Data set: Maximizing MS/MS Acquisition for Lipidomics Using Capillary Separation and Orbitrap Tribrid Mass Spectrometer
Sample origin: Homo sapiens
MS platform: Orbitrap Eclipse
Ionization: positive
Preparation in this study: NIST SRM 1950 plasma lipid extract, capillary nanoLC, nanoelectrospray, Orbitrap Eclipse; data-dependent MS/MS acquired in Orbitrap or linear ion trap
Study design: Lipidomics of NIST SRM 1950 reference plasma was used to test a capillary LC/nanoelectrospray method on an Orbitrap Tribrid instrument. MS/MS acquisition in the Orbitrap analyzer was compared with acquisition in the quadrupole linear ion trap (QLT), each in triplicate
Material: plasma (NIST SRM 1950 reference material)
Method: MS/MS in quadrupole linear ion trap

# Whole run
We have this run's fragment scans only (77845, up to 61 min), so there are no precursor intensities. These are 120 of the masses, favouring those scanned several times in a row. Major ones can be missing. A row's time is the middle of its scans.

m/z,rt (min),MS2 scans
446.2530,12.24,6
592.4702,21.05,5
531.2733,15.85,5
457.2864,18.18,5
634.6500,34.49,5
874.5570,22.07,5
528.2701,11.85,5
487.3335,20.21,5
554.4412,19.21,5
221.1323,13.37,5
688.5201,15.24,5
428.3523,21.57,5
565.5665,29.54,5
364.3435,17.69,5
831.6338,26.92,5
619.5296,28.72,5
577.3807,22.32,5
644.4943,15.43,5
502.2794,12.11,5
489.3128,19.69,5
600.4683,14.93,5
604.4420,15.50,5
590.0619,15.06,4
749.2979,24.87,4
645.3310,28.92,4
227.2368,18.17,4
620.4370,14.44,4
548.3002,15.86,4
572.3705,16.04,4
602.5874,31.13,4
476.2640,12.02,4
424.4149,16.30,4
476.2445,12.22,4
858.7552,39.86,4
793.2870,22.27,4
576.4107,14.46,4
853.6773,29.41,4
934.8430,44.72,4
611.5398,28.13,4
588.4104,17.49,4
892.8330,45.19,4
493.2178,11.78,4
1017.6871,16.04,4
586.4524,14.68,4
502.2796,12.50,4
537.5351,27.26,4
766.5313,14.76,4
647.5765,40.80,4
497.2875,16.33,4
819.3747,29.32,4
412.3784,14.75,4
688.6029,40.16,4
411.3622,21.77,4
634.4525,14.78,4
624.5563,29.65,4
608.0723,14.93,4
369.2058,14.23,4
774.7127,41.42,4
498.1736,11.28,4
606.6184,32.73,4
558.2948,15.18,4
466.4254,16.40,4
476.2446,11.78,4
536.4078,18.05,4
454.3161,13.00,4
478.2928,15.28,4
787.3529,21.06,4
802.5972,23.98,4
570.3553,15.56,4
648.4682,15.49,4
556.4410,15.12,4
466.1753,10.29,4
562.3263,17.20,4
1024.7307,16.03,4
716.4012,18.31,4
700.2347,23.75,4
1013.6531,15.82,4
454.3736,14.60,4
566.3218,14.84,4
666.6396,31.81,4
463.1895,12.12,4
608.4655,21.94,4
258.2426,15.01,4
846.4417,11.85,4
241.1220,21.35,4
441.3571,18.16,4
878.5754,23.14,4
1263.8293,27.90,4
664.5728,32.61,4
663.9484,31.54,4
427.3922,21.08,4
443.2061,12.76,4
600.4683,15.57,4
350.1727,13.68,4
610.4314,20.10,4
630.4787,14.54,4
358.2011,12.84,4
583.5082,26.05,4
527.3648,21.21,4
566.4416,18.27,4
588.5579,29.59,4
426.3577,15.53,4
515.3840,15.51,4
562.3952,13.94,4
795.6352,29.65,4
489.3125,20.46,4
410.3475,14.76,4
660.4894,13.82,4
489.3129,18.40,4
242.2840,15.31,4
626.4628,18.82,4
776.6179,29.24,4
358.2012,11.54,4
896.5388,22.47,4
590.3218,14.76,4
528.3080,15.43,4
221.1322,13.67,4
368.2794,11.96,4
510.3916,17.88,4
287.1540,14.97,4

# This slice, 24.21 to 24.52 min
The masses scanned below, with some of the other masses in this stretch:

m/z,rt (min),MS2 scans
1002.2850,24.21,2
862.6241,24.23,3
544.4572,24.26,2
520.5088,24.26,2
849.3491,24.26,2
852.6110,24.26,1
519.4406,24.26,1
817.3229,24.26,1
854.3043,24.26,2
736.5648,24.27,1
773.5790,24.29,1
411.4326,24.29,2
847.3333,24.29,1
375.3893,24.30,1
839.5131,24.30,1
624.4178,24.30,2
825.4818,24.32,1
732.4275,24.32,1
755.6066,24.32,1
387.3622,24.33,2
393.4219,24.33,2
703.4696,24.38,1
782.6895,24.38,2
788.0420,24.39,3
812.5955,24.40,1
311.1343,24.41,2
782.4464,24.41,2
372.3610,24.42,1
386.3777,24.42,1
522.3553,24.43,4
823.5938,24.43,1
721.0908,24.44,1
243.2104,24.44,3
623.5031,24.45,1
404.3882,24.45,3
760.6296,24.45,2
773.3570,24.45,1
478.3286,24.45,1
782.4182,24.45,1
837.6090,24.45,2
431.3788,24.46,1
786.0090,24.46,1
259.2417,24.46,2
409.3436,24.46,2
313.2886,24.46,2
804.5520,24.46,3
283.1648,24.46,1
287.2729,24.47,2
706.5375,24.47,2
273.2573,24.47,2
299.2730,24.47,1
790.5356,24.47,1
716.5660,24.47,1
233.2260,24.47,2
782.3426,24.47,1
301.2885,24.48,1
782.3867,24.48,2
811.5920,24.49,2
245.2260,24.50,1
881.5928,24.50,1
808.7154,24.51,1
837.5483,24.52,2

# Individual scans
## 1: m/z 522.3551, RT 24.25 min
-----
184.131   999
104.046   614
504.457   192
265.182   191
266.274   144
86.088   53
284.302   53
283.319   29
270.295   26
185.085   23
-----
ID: The ion is C26H53NO7P+. This scan alone may not settle the call.

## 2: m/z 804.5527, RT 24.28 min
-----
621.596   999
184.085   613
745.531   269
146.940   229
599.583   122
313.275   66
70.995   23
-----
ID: Best ion formula, uncertain: C46H79NO8P+. Confidence 0.88. Likely class: Glycerophospholipids. This scan alone may not settle the call.
Fragment ions: 621.596 C44H77O+

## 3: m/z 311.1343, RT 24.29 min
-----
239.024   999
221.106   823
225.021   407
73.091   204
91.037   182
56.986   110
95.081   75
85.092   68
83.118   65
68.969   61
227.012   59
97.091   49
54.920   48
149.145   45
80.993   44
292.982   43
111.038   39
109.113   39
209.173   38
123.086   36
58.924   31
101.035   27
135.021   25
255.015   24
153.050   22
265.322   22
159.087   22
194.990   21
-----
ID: Reads as siloxane background ion. This scan alone may not settle the call. Confidence 0.93.

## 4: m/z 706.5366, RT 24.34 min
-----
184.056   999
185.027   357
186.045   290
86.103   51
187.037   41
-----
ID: Best ion formula, uncertain: C38H77NO8P+. This scan alone may not settle the call.

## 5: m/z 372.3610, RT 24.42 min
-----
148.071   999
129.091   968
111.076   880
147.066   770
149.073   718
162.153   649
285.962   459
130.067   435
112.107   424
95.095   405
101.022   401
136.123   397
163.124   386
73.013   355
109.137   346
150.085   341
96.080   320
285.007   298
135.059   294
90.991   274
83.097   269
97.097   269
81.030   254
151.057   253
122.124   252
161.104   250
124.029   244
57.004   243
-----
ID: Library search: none. Formula: undetermined.

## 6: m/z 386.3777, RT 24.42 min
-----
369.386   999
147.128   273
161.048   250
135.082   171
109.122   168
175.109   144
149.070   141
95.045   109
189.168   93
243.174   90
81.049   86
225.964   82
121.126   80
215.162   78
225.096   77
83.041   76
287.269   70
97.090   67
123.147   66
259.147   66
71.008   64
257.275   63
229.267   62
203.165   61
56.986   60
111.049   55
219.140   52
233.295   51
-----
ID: The ion is C27H48N+. This scan alone may not settle the call. Some main peaks are unassigned, so the spectrum may be mixed.

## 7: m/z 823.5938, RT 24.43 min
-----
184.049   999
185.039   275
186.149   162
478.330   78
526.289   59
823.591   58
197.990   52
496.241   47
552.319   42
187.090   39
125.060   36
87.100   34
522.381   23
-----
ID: Tentatively the lipid PC 38:6 (C46H80NO8P, [M+NH4]+). This scan alone may not settle the call. Confidence 0.69.
Fragment ions: 823.591 C46H84N2O8P+ precursor; 186.149 C10H20NO2+

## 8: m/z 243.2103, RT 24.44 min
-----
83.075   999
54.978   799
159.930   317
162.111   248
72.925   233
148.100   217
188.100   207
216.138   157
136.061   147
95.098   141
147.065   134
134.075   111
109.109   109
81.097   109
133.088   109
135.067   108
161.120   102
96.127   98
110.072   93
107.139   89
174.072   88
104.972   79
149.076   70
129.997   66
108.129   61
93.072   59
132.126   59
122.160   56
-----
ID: Best ion formula, uncertain: C18H27+. This scan alone may not settle the call. Some main peaks are unassigned, so the spectrum may be mixed.

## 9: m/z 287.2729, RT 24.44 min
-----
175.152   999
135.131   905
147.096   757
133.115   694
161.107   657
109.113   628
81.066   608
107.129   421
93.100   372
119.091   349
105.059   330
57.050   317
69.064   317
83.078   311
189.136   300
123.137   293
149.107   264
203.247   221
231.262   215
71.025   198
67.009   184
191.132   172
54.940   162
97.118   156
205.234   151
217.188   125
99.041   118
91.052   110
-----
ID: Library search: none. Formula: undetermined.

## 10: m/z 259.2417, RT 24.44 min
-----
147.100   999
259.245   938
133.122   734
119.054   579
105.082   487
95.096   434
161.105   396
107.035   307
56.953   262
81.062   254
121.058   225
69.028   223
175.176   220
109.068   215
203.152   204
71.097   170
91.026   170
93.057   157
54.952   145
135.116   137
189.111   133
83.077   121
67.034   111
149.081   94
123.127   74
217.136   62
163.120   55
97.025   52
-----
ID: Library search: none. Formula: undetermined.

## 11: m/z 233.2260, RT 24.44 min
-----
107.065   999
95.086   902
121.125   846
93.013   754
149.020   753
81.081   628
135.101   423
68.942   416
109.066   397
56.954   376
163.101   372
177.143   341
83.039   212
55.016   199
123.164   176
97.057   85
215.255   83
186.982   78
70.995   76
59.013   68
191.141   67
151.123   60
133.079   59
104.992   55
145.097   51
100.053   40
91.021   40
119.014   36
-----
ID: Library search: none. Formula: undetermined.

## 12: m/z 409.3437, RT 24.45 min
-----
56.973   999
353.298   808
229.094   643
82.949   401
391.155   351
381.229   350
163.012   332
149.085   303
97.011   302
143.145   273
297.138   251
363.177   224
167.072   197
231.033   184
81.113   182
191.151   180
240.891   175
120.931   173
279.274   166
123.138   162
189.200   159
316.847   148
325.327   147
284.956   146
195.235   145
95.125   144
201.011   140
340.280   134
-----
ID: The ion is C27H46NaO+. Another ion of the same compound would help confirm this.

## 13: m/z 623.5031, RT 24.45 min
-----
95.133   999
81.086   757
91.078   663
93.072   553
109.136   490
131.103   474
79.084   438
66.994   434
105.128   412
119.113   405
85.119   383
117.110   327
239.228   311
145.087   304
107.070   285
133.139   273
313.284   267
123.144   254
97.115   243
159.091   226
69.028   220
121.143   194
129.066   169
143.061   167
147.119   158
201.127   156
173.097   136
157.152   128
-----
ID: The ion is C41H67O4+. This scan alone may not settle the call. Some main peaks are unassigned, so the spectrum may be mixed.

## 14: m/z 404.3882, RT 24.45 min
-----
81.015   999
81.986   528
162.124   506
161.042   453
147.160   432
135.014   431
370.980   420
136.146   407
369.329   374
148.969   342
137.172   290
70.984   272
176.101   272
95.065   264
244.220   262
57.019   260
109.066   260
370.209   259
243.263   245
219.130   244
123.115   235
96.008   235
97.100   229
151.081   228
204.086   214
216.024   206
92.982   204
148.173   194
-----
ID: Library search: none. Formula: undetermined.

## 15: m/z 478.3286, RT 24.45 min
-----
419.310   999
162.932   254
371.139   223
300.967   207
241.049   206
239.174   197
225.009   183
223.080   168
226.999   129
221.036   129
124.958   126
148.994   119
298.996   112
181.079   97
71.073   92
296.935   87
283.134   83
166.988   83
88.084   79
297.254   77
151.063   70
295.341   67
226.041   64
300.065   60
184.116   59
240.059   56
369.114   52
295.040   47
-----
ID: Best ion formula, uncertain: C24H49NO6P+. Another ion of the same compound would help confirm this.

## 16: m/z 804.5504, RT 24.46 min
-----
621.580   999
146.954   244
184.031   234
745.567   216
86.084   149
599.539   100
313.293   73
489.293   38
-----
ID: Likely formula C44H80NO8P ([M+Na]+, ion C44H80NNaO8P+). Confidence 0.86. Likely class: Glycerophospholipids. This scan alone may not settle the call.
Fragment ions: 621.580 C40H77O4+; 599.539 C40H71O3+

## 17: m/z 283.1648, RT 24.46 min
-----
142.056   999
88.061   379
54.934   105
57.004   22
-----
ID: Best ion formula, uncertain: C14H23N2O4+. This scan alone may not settle the call. Some main peaks are unassigned, so the spectrum may be mixed.

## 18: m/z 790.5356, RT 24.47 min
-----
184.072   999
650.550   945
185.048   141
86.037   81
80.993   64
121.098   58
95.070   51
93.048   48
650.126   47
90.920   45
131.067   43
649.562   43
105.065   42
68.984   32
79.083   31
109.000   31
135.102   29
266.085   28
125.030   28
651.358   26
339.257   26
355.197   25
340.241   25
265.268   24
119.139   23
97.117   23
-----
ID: The ion is C45H77NO8P+. Confidence 0.95. Likely class: Glycerophospholipids. This scan alone may not settle the call.
Fragment ions: 650.550 C43H72NO3+; 184.072 C5H15NO4P+

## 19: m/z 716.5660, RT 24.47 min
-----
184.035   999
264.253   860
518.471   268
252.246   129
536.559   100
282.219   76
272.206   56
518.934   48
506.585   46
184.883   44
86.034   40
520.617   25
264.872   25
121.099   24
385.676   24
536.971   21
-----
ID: Best ion formula, uncertain: C40H78NO9+. This scan alone may not settle the call.

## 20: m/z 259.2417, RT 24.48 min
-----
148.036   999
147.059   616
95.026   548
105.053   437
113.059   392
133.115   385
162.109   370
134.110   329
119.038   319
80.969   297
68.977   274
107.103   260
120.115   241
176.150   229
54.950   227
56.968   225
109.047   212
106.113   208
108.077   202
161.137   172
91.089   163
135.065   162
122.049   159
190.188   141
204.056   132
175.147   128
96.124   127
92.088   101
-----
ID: The ion is C19H31+. This scan alone may not settle the call. Some main peaks are unassigned, so the spectrum may be mixed.

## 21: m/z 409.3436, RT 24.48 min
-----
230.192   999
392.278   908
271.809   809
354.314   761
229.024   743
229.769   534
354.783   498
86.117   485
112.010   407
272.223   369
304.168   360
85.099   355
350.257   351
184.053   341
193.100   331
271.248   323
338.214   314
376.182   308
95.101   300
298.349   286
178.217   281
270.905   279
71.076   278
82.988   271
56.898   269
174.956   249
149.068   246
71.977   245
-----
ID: The ion is C27H46NaO+. Another ion of the same compound would help confirm this. Some main peaks are unassigned, so the spectrum may be mixed.

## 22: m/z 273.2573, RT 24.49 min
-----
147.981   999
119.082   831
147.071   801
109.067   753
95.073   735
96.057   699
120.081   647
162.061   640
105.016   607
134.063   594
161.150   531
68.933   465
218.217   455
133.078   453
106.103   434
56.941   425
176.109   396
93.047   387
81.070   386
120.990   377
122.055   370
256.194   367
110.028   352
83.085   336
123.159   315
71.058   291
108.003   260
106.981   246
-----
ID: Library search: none. Formula: undetermined.

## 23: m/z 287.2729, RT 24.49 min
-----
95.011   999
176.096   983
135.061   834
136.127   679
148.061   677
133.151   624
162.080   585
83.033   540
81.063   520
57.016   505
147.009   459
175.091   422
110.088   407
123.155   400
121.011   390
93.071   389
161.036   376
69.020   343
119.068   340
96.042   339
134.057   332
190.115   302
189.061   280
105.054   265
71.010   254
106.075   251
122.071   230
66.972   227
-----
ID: The ion is C21H35+. This scan alone may not settle the call. Some main peaks are unassigned, so the spectrum may be mixed.

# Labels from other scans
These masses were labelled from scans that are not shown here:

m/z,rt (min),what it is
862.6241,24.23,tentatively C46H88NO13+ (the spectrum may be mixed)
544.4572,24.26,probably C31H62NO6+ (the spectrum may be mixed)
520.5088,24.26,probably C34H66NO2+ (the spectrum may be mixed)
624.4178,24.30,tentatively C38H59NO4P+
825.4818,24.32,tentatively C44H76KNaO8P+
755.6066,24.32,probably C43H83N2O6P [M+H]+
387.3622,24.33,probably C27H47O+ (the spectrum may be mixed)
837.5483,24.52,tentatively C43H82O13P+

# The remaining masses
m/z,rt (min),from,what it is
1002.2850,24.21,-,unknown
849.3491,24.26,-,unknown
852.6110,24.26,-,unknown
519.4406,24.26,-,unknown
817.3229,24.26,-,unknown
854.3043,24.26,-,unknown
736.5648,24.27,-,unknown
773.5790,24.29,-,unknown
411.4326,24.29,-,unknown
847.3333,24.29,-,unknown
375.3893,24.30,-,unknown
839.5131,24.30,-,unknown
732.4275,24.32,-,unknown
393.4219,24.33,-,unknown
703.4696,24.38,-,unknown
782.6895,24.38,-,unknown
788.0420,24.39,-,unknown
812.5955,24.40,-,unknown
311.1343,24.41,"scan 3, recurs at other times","probably a siloxane background ion (perhaps background, or a peak's tail)"
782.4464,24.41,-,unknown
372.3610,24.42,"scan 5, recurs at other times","unknown (perhaps background, or a peak's tail)"
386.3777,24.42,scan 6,probably C27H48N+ (the spectrum may be mixed)
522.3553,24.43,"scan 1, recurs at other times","probably C26H53NO7P+ (perhaps background, or a peak's tail)"
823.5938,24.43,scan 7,"tentatively PC 38:6, C46H80NO8P [M+NH4]+"
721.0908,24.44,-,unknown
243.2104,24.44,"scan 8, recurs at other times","tentatively C18H27+ (the spectrum may be mixed) (perhaps background, or a peak's tail)"
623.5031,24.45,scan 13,probably C41H67O4+ (the spectrum may be mixed)
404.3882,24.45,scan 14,unknown
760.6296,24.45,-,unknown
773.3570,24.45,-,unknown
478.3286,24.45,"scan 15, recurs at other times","tentatively C24H49NO6P+ (perhaps background, or a peak's tail)"
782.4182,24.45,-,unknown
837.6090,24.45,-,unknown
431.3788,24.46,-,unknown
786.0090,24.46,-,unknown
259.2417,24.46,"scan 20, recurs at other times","probably C19H31+ (the spectrum may be mixed) (perhaps background, or a peak's tail)"
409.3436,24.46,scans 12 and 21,probably C27H46NaO+
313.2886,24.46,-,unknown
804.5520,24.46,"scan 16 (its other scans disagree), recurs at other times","probably C44H80NO8P [M+Na]+ (perhaps background, or a peak's tail)"
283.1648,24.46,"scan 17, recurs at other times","tentatively C14H23N2O4+ (the spectrum may be mixed) (perhaps background, or a peak's tail)"
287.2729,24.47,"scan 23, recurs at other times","probably C21H35+ (the spectrum may be mixed) (perhaps background, or a peak's tail)"
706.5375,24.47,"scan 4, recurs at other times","tentatively C38H77NO8P+ (perhaps background, or a peak's tail)"
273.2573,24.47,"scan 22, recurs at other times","unknown (perhaps background, or a peak's tail)"
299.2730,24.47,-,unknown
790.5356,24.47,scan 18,probably C45H77NO8P+
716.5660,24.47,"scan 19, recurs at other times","tentatively C40H78NO9+ (perhaps background, or a peak's tail)"
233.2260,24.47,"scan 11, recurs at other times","unknown (perhaps background, or a peak's tail)"
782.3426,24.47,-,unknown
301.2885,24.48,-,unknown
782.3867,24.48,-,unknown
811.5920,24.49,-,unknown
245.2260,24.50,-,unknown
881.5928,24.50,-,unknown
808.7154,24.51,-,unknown